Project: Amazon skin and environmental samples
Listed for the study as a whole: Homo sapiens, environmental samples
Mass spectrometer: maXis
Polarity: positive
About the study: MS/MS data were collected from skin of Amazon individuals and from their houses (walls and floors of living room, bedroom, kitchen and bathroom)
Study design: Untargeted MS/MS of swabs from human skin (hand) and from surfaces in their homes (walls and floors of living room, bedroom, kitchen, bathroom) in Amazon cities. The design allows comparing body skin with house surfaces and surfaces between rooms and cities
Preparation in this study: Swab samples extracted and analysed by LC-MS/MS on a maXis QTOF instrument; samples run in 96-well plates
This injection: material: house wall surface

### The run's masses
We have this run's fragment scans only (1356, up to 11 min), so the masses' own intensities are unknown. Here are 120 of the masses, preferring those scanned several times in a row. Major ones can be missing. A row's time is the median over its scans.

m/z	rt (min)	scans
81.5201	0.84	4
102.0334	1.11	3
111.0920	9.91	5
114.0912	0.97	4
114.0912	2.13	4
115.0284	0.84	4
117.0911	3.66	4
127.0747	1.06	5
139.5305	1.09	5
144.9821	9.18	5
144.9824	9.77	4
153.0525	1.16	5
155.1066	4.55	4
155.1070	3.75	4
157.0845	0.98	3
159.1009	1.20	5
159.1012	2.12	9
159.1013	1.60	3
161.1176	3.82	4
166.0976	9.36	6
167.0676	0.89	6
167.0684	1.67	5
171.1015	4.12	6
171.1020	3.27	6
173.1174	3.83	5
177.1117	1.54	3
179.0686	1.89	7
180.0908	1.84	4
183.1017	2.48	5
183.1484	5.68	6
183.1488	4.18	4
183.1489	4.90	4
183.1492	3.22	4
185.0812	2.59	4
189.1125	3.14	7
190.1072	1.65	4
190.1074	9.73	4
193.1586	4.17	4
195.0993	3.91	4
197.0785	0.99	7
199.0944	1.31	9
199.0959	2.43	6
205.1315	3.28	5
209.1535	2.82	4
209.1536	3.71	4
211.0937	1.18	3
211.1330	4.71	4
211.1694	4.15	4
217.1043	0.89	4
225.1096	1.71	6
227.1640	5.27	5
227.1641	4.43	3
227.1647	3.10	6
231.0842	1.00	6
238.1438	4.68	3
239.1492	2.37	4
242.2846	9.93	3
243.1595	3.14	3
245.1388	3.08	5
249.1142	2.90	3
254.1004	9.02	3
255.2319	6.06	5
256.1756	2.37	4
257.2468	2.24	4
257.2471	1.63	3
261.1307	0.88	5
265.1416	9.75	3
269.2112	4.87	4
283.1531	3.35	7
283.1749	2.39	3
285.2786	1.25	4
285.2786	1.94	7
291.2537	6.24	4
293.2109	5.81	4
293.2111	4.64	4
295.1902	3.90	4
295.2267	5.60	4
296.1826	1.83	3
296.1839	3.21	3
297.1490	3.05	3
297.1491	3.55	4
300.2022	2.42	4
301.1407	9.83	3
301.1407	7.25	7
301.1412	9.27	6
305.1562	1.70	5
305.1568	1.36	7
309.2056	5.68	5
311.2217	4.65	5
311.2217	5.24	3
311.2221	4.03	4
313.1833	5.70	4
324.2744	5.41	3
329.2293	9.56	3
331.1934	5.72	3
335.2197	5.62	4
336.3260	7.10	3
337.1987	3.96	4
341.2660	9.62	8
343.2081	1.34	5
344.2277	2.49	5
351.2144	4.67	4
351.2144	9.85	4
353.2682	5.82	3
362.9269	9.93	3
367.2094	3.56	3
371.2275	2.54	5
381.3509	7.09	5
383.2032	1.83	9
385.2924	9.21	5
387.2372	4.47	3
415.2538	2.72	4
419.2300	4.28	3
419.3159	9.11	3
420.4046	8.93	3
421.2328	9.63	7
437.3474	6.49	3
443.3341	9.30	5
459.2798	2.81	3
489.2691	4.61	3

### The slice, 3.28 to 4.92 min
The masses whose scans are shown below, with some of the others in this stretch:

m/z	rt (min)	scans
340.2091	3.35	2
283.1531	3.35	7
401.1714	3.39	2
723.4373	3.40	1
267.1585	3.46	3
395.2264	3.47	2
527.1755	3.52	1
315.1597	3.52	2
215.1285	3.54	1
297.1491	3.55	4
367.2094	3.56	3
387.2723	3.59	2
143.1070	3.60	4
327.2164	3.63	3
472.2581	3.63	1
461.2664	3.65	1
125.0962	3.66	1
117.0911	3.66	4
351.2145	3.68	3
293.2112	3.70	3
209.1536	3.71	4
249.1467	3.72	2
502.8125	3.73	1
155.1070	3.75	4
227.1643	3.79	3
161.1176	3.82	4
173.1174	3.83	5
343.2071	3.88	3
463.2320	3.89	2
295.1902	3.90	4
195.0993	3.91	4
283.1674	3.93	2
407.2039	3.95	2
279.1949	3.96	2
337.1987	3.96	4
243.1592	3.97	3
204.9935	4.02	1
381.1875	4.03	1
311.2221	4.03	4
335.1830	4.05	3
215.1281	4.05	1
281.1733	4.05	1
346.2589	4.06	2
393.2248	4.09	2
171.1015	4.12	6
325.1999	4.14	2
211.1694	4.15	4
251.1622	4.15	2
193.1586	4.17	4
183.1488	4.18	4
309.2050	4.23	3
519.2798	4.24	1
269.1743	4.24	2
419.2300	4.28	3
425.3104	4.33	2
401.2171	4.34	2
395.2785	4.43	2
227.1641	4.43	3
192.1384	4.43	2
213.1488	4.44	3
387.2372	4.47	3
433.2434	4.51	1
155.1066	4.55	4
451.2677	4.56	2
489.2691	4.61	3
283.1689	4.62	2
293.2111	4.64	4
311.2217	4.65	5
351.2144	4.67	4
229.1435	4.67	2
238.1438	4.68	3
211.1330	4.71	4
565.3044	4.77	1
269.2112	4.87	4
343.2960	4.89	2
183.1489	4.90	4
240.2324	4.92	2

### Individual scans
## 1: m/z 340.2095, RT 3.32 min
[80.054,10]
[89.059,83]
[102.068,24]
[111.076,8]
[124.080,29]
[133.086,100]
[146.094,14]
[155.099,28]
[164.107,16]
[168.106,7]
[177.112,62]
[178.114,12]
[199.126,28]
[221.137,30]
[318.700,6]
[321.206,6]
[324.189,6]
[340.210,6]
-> Low-mass fragments fit 133.086 C6H13O3+, 89.059 C4H9O2+. Often a marker: 133.086 (polyethylene glycol unit), 89.059 (polyethylene glycol unit); isomers are possible.

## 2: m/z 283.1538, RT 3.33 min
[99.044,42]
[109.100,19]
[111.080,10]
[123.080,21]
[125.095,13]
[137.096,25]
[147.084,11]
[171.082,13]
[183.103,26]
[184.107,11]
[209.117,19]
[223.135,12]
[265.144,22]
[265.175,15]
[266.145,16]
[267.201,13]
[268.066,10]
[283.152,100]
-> Mass differences fit H2O to 265.144, C6H10O4 to 137.096.

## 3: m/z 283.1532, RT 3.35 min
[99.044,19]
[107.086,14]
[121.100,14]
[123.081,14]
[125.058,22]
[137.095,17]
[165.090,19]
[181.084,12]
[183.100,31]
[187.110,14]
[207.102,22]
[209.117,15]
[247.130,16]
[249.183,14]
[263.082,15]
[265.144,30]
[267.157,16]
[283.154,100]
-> Best ion formula, uncertain: C15H23O5+. A better scan would help confirm this.

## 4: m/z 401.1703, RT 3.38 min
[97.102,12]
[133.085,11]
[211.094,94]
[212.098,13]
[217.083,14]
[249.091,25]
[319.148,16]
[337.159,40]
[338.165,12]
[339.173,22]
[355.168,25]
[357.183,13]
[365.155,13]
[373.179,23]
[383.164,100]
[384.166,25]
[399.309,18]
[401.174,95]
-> Unknown.

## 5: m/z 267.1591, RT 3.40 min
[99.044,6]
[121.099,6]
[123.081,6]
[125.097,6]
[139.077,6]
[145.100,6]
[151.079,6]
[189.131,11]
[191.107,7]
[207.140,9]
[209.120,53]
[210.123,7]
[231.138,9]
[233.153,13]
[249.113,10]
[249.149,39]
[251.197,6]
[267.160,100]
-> C15H23O4+; most likely C15H22O4 as [M+H]+. No structure assigned.

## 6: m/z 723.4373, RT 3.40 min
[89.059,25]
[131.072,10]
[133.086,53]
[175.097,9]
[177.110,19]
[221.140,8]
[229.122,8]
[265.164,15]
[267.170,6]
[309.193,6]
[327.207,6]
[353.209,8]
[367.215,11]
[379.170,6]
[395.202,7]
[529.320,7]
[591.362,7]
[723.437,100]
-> [M+H]+ of C32H66O17, probably HO-PEG16-OH, OCCOCCOCCOCCOCCOCCOCCOCCOCCOCCOCCOCCOCCOCCOCCOCCO. (p = 0.85).
Peak assignments: 89.059 C4H9O2+ (*CCOCCO); 133.086 C6H13O3+ (*CCOCCOCCO); 175.097 C8H15O4+; 221.140 C10H21O5+ (*CCOCCOCCOCCOCCO); 229.122 C15H17O2+; 265.164 C12H25O6+ (*CCOCCOCCOCCOCCOCCO); 395.202 C28H27O2+; 529.320 C24H49O12+ (*CCOCCOCCOCCOCCOCCOCCOCCOCCOCCOCCOCCO); 591.362 C26H55O14+ (*OCCOCCOCCOCCOCCOCCOCCOCCOCCOCCOCCOCCOCCO); 723.437 C32H67O17+ (precursor)
Possible structures for C32H66O17 [M+H]+ (probability): HO-PEG16-OH, OCCOCCOCCOCCOCCOCCOCCOCCOCCOCCOCCOCCOCCOCCOCCOCCO: 0.85; other: 0.15

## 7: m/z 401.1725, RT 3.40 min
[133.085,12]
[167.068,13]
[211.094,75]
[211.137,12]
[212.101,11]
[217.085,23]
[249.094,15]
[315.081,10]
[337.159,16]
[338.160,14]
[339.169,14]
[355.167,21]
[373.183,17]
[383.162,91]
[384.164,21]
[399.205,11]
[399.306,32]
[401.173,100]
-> Best ion formula, uncertain: C21H25N2O6+.

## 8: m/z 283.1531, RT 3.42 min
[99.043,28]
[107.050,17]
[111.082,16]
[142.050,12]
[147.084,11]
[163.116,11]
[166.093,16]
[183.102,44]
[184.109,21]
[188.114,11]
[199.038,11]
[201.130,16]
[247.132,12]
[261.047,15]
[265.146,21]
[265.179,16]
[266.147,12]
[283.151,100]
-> Mass differences fit 2 H2O to 247.132.

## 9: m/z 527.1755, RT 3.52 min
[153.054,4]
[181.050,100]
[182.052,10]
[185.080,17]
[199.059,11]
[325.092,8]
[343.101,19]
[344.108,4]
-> [M+H]+ of C24H30O13; a weak lead is COc1cc(C(=O)OCC2OC(Oc3cc(OC)c(OC)c(OC)c3)C(O)C(O)C2O)cc(OC)c1O or something close to it. (p = 0.52). Likely class: Tannins.
Peak assignments: 181.050 C9H9O4+; 185.080 C9H13O4+; 199.059 C9H11O5+; 325.092 C15H17O8+; 343.101 C15H19O9+ loss of C9H12O4
Possible structures for C24H30O13 [M+H]+ (probability): COc1cc(C(=O)OCC2OC(Oc3cc(OC)c(OC)c(OC)c3)C(O)C(O)C2O)cc(OC)c1O: 0.12; COc1cc(OC)c(OC2OC(COC(=O)c3cc(OC)c(O)c(OC)c3)C(O)C(O)C2O)c(OC)c1 (in silico): 0.04; other: 0.84

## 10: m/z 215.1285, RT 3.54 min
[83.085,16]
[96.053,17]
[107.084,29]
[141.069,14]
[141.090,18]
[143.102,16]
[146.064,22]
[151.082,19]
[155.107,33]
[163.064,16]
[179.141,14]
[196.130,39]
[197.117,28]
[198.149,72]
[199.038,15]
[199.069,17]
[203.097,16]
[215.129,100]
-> Best ion formula, uncertain: C11H19O4+. Some main peaks are unassigned, so the spectrum may be mixed.

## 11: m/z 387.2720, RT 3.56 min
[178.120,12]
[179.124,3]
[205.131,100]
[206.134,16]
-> Not annotated.

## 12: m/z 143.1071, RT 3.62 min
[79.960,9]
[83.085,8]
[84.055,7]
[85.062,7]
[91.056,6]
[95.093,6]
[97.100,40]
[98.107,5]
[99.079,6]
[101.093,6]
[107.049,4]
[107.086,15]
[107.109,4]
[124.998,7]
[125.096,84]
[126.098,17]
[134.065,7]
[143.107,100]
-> C8H15O2+; most likely C8H14O2 as [M+H]+. No structure assigned. (p = 0.92). Likely class: Lactones. A better scan would help confirm this.
Peak assignments: 83.085 C6H11+ loss of C2H4O2; 97.100 C7H13+ loss of CH2O2; 107.086 C8H11+ loss of 2 H2O; 125.096 C8H13O+ loss of H2O; 143.107 C8H15O2+ (precursor)
Possible structures for C8H14O2 [M+H]+ (probability): CCCC1CCCC(=O)O1: 0.34; gamma-Octanolactone, CCCCC1CCC(=O)O1: 0.11; other: 0.55

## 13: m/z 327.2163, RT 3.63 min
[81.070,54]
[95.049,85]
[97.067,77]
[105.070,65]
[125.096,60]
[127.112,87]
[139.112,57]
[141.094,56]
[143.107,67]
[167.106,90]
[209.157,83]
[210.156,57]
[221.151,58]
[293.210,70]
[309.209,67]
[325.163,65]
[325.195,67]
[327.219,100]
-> Best ion formula, uncertain: C18H31O5+.

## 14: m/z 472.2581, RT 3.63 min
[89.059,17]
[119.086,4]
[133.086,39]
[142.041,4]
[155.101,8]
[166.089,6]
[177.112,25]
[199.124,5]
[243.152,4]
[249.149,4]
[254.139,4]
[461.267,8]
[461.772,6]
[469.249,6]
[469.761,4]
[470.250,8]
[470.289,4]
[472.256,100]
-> Low-mass fragments fit 119.086 C9H11+, 89.059 C4H9O2+. Often a marker: 89.059 (polyethylene glycol unit); isomers are possible.

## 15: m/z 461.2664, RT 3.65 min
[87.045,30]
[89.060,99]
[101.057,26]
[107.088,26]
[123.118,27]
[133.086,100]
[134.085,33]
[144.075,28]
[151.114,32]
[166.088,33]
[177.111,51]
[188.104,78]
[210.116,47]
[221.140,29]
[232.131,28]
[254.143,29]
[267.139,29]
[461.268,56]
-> Low-mass fragments fit 123.118 C9H15+, 89.060 C4H9O2+, 87.045 C4H7O2+. Often a marker: 89.060 (polyethylene glycol unit); isomers are possible.

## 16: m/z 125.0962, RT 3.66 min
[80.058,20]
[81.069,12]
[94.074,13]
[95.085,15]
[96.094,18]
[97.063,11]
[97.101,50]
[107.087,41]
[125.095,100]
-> C8H13O+; most likely C8H12O as [M+H]+. No structure assigned. (p = 0.88).
Peak assignments: 81.069 C6H9+ loss of C2H4O; 95.085 C7H11+ loss of CH2O; 97.101 C7H13+ loss of CO; 125.095 C8H13O+ (precursor)
Possible structures for C8H12O [M+H]+ (probability): 3-methylidenehept-6-en-2-one, C=CCCC(=C)C(C)=O: 0.05; 5-Methyl-3-methylene-5-hexen-2-one, C=C(C)CC(=C)C(C)=O: 0.05; 2E,7-Octadienal, C=CCCCC=CC=O: 0.05; 2-methylhepta-1,6-dien-3-one, C=CCCC(=O)C(=C)C: 0.04; other: 0.81

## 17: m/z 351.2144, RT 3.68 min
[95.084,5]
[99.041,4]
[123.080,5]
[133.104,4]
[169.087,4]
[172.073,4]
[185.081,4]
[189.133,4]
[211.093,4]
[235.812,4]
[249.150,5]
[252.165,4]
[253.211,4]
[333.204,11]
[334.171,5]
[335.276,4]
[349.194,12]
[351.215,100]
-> Best ion formula, uncertain: C20H31O5+. A better scan would help confirm this.

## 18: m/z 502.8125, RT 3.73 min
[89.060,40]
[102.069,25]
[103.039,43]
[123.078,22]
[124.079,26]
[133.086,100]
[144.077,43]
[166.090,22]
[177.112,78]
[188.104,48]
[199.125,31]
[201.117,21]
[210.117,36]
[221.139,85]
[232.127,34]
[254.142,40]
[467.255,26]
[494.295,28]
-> Low-mass fragments fit 103.039 C4H7O3+, 89.060 C4H9O2+. Often a marker: 89.060 (polyethylene glycol unit); isomers are possible.

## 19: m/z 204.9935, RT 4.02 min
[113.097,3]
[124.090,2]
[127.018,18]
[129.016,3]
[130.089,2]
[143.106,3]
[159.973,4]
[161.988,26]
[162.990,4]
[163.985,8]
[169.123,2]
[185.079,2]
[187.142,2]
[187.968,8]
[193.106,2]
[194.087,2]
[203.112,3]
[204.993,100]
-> [M+H]+ of C7H6Cl2N2O; a weak lead is NC(=O)Nc1ccc(Cl)c(Cl)c1 or something close to it. (p = 0.57). Likely class: Benzene and substituted derivatives.
Peak assignments: 127.018 C6H6ClN+•; 161.988 C6H6Cl2N+ loss of HNCO; 204.993 C7H7Cl2N2O+ (precursor)
Possible structures for C7H6Cl2N2O [M+H]+ (probability): NC(=O)Nc1ccc(Cl)c(Cl)c1: 0.43; other: 0.57

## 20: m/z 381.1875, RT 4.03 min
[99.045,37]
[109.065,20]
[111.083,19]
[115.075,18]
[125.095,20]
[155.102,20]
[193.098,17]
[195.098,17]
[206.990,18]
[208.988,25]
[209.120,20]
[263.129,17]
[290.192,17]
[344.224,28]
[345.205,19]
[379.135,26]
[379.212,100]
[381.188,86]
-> Low-mass fragments fit 109.065 C7H9O+, 99.045 C5H7O2+.

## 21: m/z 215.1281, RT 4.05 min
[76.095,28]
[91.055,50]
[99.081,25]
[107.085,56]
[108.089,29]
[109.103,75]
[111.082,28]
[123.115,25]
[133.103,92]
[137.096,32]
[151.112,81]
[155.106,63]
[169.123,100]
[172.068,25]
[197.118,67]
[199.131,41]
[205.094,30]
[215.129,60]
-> Ion formula C11H19O4+; adduct and structure open.

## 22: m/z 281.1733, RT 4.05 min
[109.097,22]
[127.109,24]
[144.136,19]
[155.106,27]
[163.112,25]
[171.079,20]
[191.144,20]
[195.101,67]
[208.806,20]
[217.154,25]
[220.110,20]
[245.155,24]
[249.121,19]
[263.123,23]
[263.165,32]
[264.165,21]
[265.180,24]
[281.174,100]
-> Ion formula C16H25O4+; adduct and structure open. A better scan would help confirm this. Some main peaks are unassigned, so the spectrum may be mixed.

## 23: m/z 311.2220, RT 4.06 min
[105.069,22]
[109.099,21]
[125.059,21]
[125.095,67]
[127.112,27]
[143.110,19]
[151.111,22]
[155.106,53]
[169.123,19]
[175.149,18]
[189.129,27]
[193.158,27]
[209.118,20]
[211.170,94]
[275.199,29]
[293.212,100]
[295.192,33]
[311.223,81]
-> Ion formula C18H31O4+; adduct and structure open. (p = 0.95).
Peak assignments: 105.069 C8H9+; 125.059 C7H9O2+ loss of C11H22O2; 125.095 C8H13O+ loss of C10H18O3; 127.112 C8H15O+ loss of C10H16O3; 151.111 C10H15O+ loss of C8H16O3; 155.106 C9H15O2+ loss of C9H16O2; 169.123 C10H17O2+ loss of C8H14O2; 175.149 C13H19+ loss of C5H12O4; 193.158 C13H21O+ loss of C5H10O3; 209.118 C12H17O3+ loss of C6H14O; 211.170 C13H23O2+ loss of C5H8O2; 275.199 C18H27O2+ loss of 2 H2O; 293.212 C18H29O3+ loss of H2O; 295.192 C17H27O4+ loss of CH4; 311.223 C18H31O4+ (precursor)

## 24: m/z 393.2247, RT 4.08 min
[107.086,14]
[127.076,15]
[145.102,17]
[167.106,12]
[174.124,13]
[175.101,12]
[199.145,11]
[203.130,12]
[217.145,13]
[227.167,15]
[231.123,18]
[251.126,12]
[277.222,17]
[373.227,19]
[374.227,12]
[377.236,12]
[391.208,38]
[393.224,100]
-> Best ion formula, uncertain: C20H34NaO6+. A better scan would help confirm this.

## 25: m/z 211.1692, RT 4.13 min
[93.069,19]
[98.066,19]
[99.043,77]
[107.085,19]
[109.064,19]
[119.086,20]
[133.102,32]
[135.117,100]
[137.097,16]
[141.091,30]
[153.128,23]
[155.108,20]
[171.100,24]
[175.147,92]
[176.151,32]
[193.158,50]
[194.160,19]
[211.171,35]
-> Ion formula C13H23O2+; adduct and structure open. (p = 0.98).
Peak assignments: 99.043 C5H7O2+ loss of C8H16; 107.085 C8H11+ loss of C5H12O2; 109.064 C7H9O+ loss of C6H14O; 133.102 C10H13+; 135.117 C10H15+ loss of C3H8O2; 137.097 C9H13O+ loss of C4H10O; 141.091 C8H13O2+ loss of C5H10; 153.128 C10H17O+ loss of C3H6O; 175.147 C13H19+ loss of 2 H2O; 193.158 C13H21O+ loss of H2O; 211.171 C13H23O2+ (precursor)

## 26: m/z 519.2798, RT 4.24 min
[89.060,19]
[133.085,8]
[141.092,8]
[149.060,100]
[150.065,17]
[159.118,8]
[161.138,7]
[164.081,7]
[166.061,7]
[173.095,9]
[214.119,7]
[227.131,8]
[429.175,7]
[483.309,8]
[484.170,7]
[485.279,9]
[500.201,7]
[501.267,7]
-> Best ion formula, uncertain: C25H43O11+. (p = 0.54).
Peak assignments: 89.060 C4H9O2+; 133.085 C6H13O3+; 149.060 C9H9O2+; 159.118 C12H15+; 501.267 C25H41O10+ loss of H2O

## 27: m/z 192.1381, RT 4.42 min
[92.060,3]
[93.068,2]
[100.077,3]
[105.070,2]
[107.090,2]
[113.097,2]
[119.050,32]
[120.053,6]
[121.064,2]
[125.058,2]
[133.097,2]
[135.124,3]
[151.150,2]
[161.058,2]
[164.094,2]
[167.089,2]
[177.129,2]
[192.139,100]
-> Ion formula C12H18NO+; adduct and structure open. (p = 1.00). Likely class: Benzene and substituted derivatives.
Peak assignments: 105.070 C8H9+ loss of C4H9NO; 119.050 C8H7O+ loss of C4H11N; 121.064 C8H9O+ loss of C4H9N; 192.139 C12H18NO+ (precursor)

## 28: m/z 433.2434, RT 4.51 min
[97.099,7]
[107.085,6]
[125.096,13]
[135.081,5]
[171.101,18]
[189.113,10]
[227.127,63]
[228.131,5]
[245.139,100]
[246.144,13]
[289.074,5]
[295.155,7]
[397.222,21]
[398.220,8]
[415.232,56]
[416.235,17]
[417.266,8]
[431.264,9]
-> Best ion formula, uncertain: C21H37O9+.
Peak assignments: 107.085 C8H11+; 125.096 C8H13O+; 135.081 C9H11O+; 171.101 C9H15O3+; 189.113 C9H17O4+; 227.127 C12H19O4+; 245.139 C12H21O5+ loss of C9H16O4; 397.222 C21H33O7+ loss of 2 H2O; 415.232 C21H35O8+ loss of H2O

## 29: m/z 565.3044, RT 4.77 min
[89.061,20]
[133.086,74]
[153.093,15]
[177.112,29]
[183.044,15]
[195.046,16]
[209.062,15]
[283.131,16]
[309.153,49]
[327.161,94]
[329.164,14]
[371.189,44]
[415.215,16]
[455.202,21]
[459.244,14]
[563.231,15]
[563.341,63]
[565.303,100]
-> Low-mass fragments fit 89.061 C4H9O2+. Often a marker: 89.061 (polyethylene glycol unit); isomers are possible.

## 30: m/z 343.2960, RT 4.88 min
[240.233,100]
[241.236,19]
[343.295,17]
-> Ion formula C19H39N2O3+; adduct and structure open. (p = 1.00). Likely class: Carboxylic acids and derivatives.
Peak assignments: 240.233 C15H30NO+ loss of C4H9NO2; 343.295 C19H39N2O3+ (precursor)

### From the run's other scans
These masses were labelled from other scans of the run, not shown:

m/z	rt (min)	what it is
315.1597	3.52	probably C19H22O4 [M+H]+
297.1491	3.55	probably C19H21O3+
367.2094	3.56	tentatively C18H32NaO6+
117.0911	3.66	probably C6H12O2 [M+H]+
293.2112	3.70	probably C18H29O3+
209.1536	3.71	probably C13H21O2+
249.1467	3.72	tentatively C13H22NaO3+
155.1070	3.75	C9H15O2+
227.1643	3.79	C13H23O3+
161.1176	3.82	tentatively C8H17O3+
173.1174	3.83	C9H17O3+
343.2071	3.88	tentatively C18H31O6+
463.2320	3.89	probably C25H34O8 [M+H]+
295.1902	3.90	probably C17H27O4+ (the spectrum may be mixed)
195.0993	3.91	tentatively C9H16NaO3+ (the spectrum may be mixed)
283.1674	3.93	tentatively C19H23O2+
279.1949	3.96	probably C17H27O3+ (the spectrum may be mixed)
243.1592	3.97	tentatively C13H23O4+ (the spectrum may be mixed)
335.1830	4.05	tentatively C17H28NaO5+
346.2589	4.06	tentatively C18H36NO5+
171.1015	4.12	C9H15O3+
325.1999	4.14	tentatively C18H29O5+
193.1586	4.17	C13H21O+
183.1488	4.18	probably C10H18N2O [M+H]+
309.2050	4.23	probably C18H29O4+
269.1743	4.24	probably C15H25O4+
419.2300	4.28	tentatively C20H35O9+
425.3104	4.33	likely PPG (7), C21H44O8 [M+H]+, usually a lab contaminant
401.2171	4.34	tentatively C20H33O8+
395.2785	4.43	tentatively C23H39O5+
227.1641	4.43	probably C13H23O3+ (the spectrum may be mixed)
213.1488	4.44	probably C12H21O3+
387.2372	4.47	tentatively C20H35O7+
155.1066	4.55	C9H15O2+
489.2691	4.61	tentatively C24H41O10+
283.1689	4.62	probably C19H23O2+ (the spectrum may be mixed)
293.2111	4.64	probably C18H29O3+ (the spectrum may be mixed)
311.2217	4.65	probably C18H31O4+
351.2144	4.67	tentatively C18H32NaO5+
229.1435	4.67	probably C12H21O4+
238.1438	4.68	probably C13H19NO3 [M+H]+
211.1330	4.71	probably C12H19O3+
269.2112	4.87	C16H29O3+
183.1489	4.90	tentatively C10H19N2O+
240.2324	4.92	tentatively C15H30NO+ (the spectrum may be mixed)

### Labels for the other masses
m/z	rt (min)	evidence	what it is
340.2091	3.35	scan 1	not assigned
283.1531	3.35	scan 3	tentatively C15H23O5+
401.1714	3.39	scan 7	tentatively C21H25N2O6+
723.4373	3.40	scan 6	likely HO-PEG16-OH, C32H66O17 [M+H]+, usually a lab contaminant
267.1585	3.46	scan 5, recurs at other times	probably C15H22O4 [M+H]+ (perhaps background, or a peak's tail)
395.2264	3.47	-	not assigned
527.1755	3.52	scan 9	tentatively COc1cc(C(=O)OCC2OC(Oc3cc(OC)c(OC)c(OC)c3)C(O)C(O)C2O)cc(OC)c1O or an isomer, C24H30O13 [M+H]+
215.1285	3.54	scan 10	tentatively C11H19O4+ (the spectrum may be mixed)
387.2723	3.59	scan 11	not assigned
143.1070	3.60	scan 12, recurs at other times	probably C8H14O2 [M+H]+ (perhaps background, or a peak's tail)
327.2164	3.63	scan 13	tentatively C18H31O5+
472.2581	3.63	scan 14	not assigned
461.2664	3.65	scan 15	not assigned
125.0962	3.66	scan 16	probably C8H12O [M+H]+
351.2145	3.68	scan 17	tentatively C20H31O5+
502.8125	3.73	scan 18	not assigned
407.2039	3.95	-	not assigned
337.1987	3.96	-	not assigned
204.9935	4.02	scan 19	tentatively NC(=O)Nc1ccc(Cl)c(Cl)c1 or an isomer, C7H6Cl2N2O [M+H]+
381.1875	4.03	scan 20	not assigned
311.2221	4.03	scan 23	C18H31O4+
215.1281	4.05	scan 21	probably C11H19O4+
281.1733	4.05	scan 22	probably C16H25O4+ (the spectrum may be mixed)
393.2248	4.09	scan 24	tentatively C20H34NaO6+
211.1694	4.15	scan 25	C13H23O2+
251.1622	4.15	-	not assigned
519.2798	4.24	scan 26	tentatively C25H43O11+
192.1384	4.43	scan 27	C12H18NO+
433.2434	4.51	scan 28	tentatively C21H37O9+
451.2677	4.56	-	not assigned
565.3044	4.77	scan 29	not assigned
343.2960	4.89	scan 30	C19H39N2O3+